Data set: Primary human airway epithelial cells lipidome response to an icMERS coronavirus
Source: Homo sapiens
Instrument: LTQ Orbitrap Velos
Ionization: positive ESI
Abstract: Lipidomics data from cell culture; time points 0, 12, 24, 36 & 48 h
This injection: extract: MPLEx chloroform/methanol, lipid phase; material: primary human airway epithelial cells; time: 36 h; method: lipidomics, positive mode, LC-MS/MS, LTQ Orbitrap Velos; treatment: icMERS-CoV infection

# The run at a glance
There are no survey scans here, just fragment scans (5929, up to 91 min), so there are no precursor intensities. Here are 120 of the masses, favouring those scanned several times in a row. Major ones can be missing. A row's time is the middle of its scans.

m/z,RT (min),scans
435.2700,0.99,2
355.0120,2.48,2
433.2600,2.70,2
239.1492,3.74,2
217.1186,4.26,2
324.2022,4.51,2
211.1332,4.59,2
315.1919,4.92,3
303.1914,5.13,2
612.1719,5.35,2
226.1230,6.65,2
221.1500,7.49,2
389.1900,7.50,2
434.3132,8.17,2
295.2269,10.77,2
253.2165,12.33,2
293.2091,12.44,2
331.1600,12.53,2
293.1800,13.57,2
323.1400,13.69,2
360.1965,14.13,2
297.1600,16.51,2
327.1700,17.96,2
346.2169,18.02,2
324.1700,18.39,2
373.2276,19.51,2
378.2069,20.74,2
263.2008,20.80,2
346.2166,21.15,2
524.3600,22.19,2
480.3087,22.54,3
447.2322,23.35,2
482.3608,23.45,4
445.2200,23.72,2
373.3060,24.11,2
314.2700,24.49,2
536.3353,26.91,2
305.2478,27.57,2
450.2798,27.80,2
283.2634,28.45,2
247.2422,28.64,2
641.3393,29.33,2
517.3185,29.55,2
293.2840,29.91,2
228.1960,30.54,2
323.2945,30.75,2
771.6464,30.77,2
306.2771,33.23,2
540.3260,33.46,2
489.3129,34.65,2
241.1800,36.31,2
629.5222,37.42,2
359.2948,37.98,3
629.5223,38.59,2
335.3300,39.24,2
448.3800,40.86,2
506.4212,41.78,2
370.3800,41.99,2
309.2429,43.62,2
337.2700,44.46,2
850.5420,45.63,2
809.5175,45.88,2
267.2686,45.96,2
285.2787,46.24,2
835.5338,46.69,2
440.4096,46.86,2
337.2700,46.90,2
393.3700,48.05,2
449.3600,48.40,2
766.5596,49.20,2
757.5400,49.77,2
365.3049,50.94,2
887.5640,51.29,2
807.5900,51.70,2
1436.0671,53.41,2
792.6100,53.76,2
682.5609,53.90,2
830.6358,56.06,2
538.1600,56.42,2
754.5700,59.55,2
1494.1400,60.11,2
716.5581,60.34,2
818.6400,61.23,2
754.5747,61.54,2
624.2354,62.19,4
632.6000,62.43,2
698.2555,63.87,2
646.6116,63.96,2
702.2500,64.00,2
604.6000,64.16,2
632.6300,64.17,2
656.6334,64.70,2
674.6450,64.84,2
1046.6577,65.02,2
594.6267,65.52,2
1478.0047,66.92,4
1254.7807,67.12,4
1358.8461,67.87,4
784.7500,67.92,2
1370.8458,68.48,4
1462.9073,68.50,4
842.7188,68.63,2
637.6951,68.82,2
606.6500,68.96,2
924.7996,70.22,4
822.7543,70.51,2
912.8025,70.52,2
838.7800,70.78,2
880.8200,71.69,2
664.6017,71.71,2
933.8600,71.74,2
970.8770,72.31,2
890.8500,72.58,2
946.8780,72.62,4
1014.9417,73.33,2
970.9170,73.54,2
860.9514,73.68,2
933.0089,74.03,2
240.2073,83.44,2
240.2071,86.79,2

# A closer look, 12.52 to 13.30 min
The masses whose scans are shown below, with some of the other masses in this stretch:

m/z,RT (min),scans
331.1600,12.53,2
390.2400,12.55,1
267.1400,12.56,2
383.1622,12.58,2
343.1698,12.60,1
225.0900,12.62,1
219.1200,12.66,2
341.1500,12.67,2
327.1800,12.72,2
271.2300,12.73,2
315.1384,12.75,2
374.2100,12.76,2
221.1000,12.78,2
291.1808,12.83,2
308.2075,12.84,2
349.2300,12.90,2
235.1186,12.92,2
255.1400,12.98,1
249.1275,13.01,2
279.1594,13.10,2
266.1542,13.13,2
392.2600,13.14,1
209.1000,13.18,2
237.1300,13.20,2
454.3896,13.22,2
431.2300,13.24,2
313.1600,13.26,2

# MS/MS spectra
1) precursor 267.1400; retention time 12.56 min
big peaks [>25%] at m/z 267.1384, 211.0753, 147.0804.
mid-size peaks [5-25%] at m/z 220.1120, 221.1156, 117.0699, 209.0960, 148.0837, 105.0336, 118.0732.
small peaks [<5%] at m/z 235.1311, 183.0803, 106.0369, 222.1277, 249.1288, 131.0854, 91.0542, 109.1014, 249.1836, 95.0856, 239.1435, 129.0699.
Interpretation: Best ion formula, uncertain: C18H19O2+.
Peak assignments:
  267.1384 C18H19O2+ precursor
  249.1288 C18H17O+ (H2O lost)
  211.0753 C14H11O2+ (C4H8 lost)
  209.0960 C15H13O+ (C3H6O lost)
  183.0803 C13H11O+ (C5H8O lost)
  147.0804 C10H11O+
  117.0699 C9H9+
  105.0336 C7H5O+

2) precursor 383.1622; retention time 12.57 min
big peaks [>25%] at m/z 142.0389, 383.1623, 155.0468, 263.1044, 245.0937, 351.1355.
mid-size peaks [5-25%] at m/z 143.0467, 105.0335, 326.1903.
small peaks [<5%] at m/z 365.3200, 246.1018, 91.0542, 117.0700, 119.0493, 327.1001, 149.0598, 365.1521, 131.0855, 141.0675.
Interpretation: C24H24NaO3+; most likely C24H24O3 as [M+Na]+. No structure assigned.
Peak assignments:
  383.1623 C24H24NaO3+ precursor
  351.1355 C23H20NaO2+ (CH4O lost)
  263.1044 C16H16NaO2+
  245.0937 C16H14NaO+
  155.0468 C9H8NaO+
  143.0467 C8H8NaO+
  142.0389 C8H7NaO+•
  105.0335 C7H5O+
  91.0542 C7H7+

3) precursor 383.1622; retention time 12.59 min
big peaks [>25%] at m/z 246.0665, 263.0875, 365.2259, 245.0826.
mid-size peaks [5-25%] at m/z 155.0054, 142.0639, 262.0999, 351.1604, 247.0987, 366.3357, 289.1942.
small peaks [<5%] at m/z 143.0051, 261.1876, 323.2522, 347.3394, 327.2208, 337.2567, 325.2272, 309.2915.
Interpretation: Composition C24H24NaO3+; not identified further. A better scan would help confirm this.

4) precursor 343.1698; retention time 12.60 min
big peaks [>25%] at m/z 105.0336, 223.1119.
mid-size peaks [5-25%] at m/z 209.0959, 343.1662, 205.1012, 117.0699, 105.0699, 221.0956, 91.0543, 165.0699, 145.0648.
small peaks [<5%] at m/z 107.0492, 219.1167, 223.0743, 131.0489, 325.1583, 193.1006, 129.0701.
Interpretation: C24H23O2+; most likely C24H22O2 as [M+H]+. No structure assigned.
Peak assignments:
  343.1662 C24H23O2+ precursor
  223.1119 C16H15O+
  223.0743 C15H11O2+
  221.0956 C16H13O+
  219.1167 C17H15+
  209.0959 C15H13O+
  205.1012 C16H13+
  165.0699 C13H9+
  145.0648 C10H9O+
  117.0699 C9H9+
  107.0492 C7H7O+
  105.0699 C8H9+
  105.0336 C7H5O+
  91.0543 C7H7+
Possible structures for C24H22O2 [M+H]+ (probability):
  1,3,6-triphenylhexane-1,6-dione, O=C(CCC(CC(=O)c1ccccc1)c1ccccc1)c1ccccc1 9%
  O=C(CC(C(=O)CCc1ccccc1)c1ccccc1)c1ccccc1 (in silico) 5%
  not listed 86%

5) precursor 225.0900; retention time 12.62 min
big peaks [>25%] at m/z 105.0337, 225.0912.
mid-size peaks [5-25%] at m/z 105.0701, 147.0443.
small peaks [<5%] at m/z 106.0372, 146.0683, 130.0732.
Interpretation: [M+H]+ of C15H12O2, probably Dibenzoylmethane, O=C(CC(=O)c1ccccc1)c1ccccc1.
Peak assignments:
  225.0912 C15H13O2+ precursor
  147.0443 C9H7O2+ (piece *C(=O)CC(=O)c1ccccc1)
  105.0701 C8H9+
  105.0337 C7H5O+ benzoyl
Possible structures for C15H12O2 [M+H]+ (probability):
  Dibenzoylmethane, O=C(CC(=O)c1ccccc1)c1ccccc1 75%
  not listed 25%

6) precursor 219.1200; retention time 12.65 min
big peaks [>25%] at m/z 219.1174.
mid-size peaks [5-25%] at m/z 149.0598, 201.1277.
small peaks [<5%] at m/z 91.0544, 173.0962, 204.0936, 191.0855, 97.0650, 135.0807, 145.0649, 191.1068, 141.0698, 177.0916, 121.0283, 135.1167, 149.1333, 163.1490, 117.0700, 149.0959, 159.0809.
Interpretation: Small ions: 91.0544 C7H7+. Formula: undetermined. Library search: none.

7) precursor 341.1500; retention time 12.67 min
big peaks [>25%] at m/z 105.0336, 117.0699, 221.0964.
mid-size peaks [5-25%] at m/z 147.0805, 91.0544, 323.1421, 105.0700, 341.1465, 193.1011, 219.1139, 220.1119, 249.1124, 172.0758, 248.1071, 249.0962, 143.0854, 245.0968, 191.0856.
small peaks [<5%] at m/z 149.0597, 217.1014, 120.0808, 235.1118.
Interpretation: Candidate ion formulas, none certain: C19H21N2O4+ 0.87; C14H26N2NaO4S+ 0.11. If right, neutral C19H20N2O4, [M+H]+. If C19H21N2O4+: assigned ions: 249.1124 C14H17O4+, 248.1071 C17H14NO+, 245.0968 C18H13O+, 235.1118 C17H15O+, 221.0964 C16H13O+, 220.1119 C16H14N+, 219.1139 C12H15N2O2+, 217.1014 C17H13+, 193.1011 C15H13+, 191.0856 C15H11+, 172.0758 C11H10NO+, 149.0597 C9H9O2+, 147.0805 C10H11O+, 143.0854 C11H11+, 120.0808 C8H10N+, 117.0699 C9H9+, 105.0700 C8H9+, 105.0336 C7H5O+, 91.0544 C7H7+. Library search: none. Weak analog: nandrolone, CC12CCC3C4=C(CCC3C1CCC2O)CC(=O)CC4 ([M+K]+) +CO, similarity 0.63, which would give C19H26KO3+.

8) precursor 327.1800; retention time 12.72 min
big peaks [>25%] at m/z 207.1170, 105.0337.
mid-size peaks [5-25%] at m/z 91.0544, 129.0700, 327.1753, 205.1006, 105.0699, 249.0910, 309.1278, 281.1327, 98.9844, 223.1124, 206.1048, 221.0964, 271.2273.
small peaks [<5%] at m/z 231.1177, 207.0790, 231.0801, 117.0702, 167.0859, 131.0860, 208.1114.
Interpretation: Small ions: 105.0699 C8H9+, 91.0544 C7H7+. Candidate ion formulas, none certain: C17H27O6+ 0.43. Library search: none.

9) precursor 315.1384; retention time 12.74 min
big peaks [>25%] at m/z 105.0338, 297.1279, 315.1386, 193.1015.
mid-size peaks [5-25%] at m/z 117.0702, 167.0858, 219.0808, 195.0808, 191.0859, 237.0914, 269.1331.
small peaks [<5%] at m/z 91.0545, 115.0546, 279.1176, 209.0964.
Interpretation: C22H19O2+; most likely C22H18O2 as [M+H]+. No structure assigned.
Peak assignments:
  315.1386 C22H19O2+ precursor
  297.1279 C22H17O+ (H2O lost)
  269.1331 C21H17+ (CH2O2 lost)
  237.0914 C16H13O2+ (C6H6 lost)
  219.0808 C16H11O+ (C6H8O lost)
  195.0808 C14H11O+
  193.1015 C15H13+
  191.0859 C15H11+
  167.0858 C13H11+
  117.0702 C9H9+
  115.0546 C9H7+
  105.0338 C7H5O+
  91.0545 C7H7+
Possible structures for C22H18O2 [M+H]+ (probability):
  1,2,4-triphenylbutane-1,4-dione, O=C(CC(C(=O)c1ccccc1)c1ccccc1)c1ccccc1 46%
  not listed 54%

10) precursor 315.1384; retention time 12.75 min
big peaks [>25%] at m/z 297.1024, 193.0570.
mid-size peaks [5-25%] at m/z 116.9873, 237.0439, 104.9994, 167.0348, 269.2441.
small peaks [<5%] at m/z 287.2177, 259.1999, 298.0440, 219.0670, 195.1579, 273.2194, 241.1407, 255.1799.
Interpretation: Composition C22H19O2+; not identified further. A better scan would help confirm this. Some main peaks are unassigned, so the spectrum may be mixed.

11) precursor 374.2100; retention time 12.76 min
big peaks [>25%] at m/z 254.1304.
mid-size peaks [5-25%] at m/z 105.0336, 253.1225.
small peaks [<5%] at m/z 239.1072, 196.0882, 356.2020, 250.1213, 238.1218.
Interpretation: Candidate ion formulas, none certain: C25H28NO2+ 0.86. If right, neutral C25H27NO2, [M+H]+. If C25H28NO2+: fragments: 253.1225 C17H17O2+, 239.1072 C16H15O2+, 105.0336 C7H5O+. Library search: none.

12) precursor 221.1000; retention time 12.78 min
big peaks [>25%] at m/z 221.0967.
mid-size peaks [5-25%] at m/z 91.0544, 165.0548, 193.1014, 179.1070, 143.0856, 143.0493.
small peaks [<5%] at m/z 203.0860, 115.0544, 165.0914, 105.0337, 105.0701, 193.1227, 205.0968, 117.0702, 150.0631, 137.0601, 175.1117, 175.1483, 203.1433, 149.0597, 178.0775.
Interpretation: Small ions: 143.0856 C11H11+, 117.0702 C9H9+, 115.0544 C9H7+, 105.0701 C8H9+, 91.0544 C7H7+. Formula: undetermined. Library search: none.

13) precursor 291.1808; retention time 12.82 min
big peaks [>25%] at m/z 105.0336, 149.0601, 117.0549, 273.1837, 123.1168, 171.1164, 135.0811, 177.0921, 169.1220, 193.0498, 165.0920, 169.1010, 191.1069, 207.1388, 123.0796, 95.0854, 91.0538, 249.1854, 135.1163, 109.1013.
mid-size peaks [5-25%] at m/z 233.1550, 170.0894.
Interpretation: Small ions: 171.1164 C13H15+, 135.1163 C10H15+, 123.1168 C9H15+, 117.0549 C5H9O3+, 109.1013 C8H13+, 95.0854 C7H11+, 91.0538 C7H7+. Candidate ion formulas, none certain: C14H27O6+ 0.38. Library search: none.

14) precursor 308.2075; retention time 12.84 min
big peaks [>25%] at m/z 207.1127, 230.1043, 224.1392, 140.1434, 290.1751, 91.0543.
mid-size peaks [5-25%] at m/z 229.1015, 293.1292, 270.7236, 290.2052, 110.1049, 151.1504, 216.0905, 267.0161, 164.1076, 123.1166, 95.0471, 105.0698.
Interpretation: Small ions: 140.1434 C9H18N+, 123.1166 C9H15+, 105.0698 C8H9+, 91.0543 C7H7+. Formula: undetermined. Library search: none.

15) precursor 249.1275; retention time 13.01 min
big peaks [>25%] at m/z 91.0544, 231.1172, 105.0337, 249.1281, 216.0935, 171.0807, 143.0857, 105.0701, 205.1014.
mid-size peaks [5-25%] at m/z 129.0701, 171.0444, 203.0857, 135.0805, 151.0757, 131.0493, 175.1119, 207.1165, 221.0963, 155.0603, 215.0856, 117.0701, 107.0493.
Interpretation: C18H17O+; most likely C18H16O as [M+H]+. No structure assigned.
Peak assignments:
  249.1281 C18H17O+ precursor
  231.1172 C18H15+ (H2O lost)
  221.0963 C16H13O+ (C2H4 lost)
  216.0935 C17H12+•
  215.0856 C17H11+
  207.1165 C16H15+ (C2H2O lost)
  205.1014 C16H13+ (C2H4O lost)
  203.0857 C16H11+ (C2H6O lost)
  171.0807 C12H11O+ (C6H6 lost)
  143.0857 C11H11+
  135.0805 C9H11O+
  131.0493 C9H7O+
  129.0701 C10H9+
  117.0701 C9H9+
  107.0493 C7H7O+
  105.0701 C8H9+
  105.0337 C7H5O+
  91.0544 C7H7+

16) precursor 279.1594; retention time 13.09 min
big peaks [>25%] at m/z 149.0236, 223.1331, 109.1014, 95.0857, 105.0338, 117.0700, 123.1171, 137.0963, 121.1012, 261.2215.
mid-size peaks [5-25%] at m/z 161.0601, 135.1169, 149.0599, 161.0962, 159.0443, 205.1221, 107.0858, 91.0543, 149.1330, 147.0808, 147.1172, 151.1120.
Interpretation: C16H23O4+; most likely C16H22O4 as [M+H]+. No structure assigned.
Peak assignments:
  223.1331 C13H19O3+ (C3H4O lost)
  205.1221 C13H17O2+ (C3H6O2 lost)
  161.0962 C11H13O+
  161.0601 C10H9O2+
  151.1120 C10H15O+
  149.1330 C11H17+
  149.0599 C9H9O2+
  149.0236 C8H5O3+
  147.1172 C11H15+
  147.0808 C10H11O+
  137.0963 C9H13O+
  135.1169 C10H15+
  123.1171 C9H15+
  121.1012 C9H13+
  117.0700 C9H9+
  109.1014 C8H13+
  107.0858 C8H11+
  105.0338 C7H5O+
  95.0857 C7H11+
  91.0543 C7H7+
Possible structures for C16H22O4 [M+H]+ (probability):
  Dibutyl phthalate, CCCCOC(=O)c1ccccc1C(=O)OCCCC 14%
  8-acetyloxy-8-phenyloctanoic acid, CC(=O)OC(CCCCCCC(=O)O)c1ccccc1 3%
  not listed 83%

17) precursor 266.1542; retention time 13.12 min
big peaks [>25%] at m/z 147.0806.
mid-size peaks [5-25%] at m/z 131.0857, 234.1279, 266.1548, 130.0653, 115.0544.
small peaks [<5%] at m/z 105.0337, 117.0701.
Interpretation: Composition C18H20NO+; not identified further.
Peak assignments:
  266.1548 C18H20NO+ precursor
  234.1279 C17H16N+ (CH4O lost)
  147.0806 C10H11O+
  131.0857 C10H11+
  130.0653 C9H8N+
  115.0544 C9H7+

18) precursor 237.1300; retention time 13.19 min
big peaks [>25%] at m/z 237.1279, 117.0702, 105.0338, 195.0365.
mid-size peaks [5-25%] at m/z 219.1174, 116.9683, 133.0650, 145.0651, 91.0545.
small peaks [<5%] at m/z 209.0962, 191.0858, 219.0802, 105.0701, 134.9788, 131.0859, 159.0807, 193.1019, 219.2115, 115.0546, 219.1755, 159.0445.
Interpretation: C17H17O+; most likely C17H16O as [M+H]+. No structure assigned.
Peak assignments:
  237.1279 C17H17O+ precursor
  219.1174 C17H15+ (H2O lost)
  209.0962 C15H13O+ (C2H4 lost)
  191.0858 C15H11+ (C2H6O lost)
  159.0807 C11H11O+ (C6H6 lost)
  145.0651 C10H9O+ (C7H8 lost)
  133.0650 C9H9O+
  131.0859 C10H11+
  117.0702 C9H9+
  105.0701 C8H9+
  105.0338 C7H5O+
  91.0545 C7H7+

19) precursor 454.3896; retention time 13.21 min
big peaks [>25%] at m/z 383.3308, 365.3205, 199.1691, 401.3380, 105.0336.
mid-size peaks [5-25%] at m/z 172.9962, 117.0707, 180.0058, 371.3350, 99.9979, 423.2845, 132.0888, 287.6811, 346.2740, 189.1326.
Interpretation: Tentatively 5beta-cholestane-3alpha,7alpha,12alpha,26-tetrol, CC(CO)CCCC(C)C1CCC2C3C(O)CC4CC(O)CCC4(C)C3CC(O)C12C or a related isomer (C27H48O4, [M+NH4]+). Likely class: Steroids and steroid derivatives.
Peak assignments:
  383.3308 C27H43O+
  365.3205 C27H41+
  199.1691 C12H23O2+
  117.0707 C9H9+
  105.0336 C7H5O+
Possible structures for C27H48O4 [M+NH4]+ (probability):
  5beta-cholestane-3alpha,7alpha,12alpha,26-tetrol, CC(CO)CCCC(C)C1CCC2C3C(O)CC4CC(O)CCC4(C)C3CC(O)C12C 36%
  Cholestane-3,7,12,25-tetrol, CC(CCCC(C)(C)O)C1CCC2C3C(O)CC4CC(O)CCC4(C)C3CC(O)C12C 5%
  not listed 59%

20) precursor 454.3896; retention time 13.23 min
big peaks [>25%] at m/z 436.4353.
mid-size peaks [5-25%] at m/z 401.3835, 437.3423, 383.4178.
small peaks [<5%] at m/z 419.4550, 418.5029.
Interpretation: Best ion formula, uncertain: C27H52NO4+. A better scan would help confirm this. Some main peaks are unassigned, so the spectrum may be mixed.

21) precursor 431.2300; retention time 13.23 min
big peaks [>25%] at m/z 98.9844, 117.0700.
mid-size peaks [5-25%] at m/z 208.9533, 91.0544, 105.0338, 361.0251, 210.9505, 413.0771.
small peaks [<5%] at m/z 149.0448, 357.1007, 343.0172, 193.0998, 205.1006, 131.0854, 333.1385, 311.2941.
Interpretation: Small ions: 117.0700 C9H9+, 91.0544 C7H7+. Formula: undetermined. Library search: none.

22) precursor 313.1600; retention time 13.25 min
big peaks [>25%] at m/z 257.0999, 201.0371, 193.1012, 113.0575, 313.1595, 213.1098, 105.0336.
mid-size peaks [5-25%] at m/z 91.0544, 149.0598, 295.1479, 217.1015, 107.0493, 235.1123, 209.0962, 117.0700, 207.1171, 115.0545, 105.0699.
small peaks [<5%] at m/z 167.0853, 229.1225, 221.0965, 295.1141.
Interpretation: Best ion formula, uncertain: C23H21O+. A better scan would help confirm this.

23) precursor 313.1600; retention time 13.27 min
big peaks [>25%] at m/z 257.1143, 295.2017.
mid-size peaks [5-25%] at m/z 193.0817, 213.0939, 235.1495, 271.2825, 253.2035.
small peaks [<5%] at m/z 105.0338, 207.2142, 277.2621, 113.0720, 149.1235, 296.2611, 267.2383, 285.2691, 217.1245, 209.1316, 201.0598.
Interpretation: Candidate ion formulas, none certain: C11H25N2O8+ 0.09. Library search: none.

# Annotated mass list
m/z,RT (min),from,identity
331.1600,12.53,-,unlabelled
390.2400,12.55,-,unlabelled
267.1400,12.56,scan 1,tentatively C18H19O2+
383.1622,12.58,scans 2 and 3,probably C24H24O3 [M+Na]+
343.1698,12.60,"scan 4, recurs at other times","probably C24H22O2 [M+H]+ (perhaps background, or a peak's tail)"
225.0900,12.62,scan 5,"likely Dibenzoylmethane, C15H12O2 [M+H]+"
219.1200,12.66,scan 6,unlabelled
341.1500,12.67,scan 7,unlabelled
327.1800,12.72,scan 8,unlabelled
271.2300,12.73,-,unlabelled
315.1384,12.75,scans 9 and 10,probably C22H18O2 [M+H]+
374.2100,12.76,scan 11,unlabelled
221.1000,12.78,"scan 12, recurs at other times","unlabelled (perhaps background, or a peak's tail)"
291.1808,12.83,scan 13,unlabelled
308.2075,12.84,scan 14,unlabelled
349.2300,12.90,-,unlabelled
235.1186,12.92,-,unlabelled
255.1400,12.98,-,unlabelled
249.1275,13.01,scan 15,probably C18H16O [M+H]+
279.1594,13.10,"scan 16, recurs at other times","probably C16H22O4 [M+H]+ (perhaps background, or a peak's tail)"
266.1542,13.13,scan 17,C18H20NO+
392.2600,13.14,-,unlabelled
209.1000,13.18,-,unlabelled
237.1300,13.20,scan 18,probably C17H16O [M+H]+
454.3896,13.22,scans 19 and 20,"tentatively 5beta-cholestane-3alpha,7alpha,12alpha,26-tetrol or an isomer, C27H48O4 [M+NH4]+"
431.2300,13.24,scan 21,unlabelled
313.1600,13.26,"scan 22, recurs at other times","tentatively C23H21O+ (perhaps background, or a peak's tail)"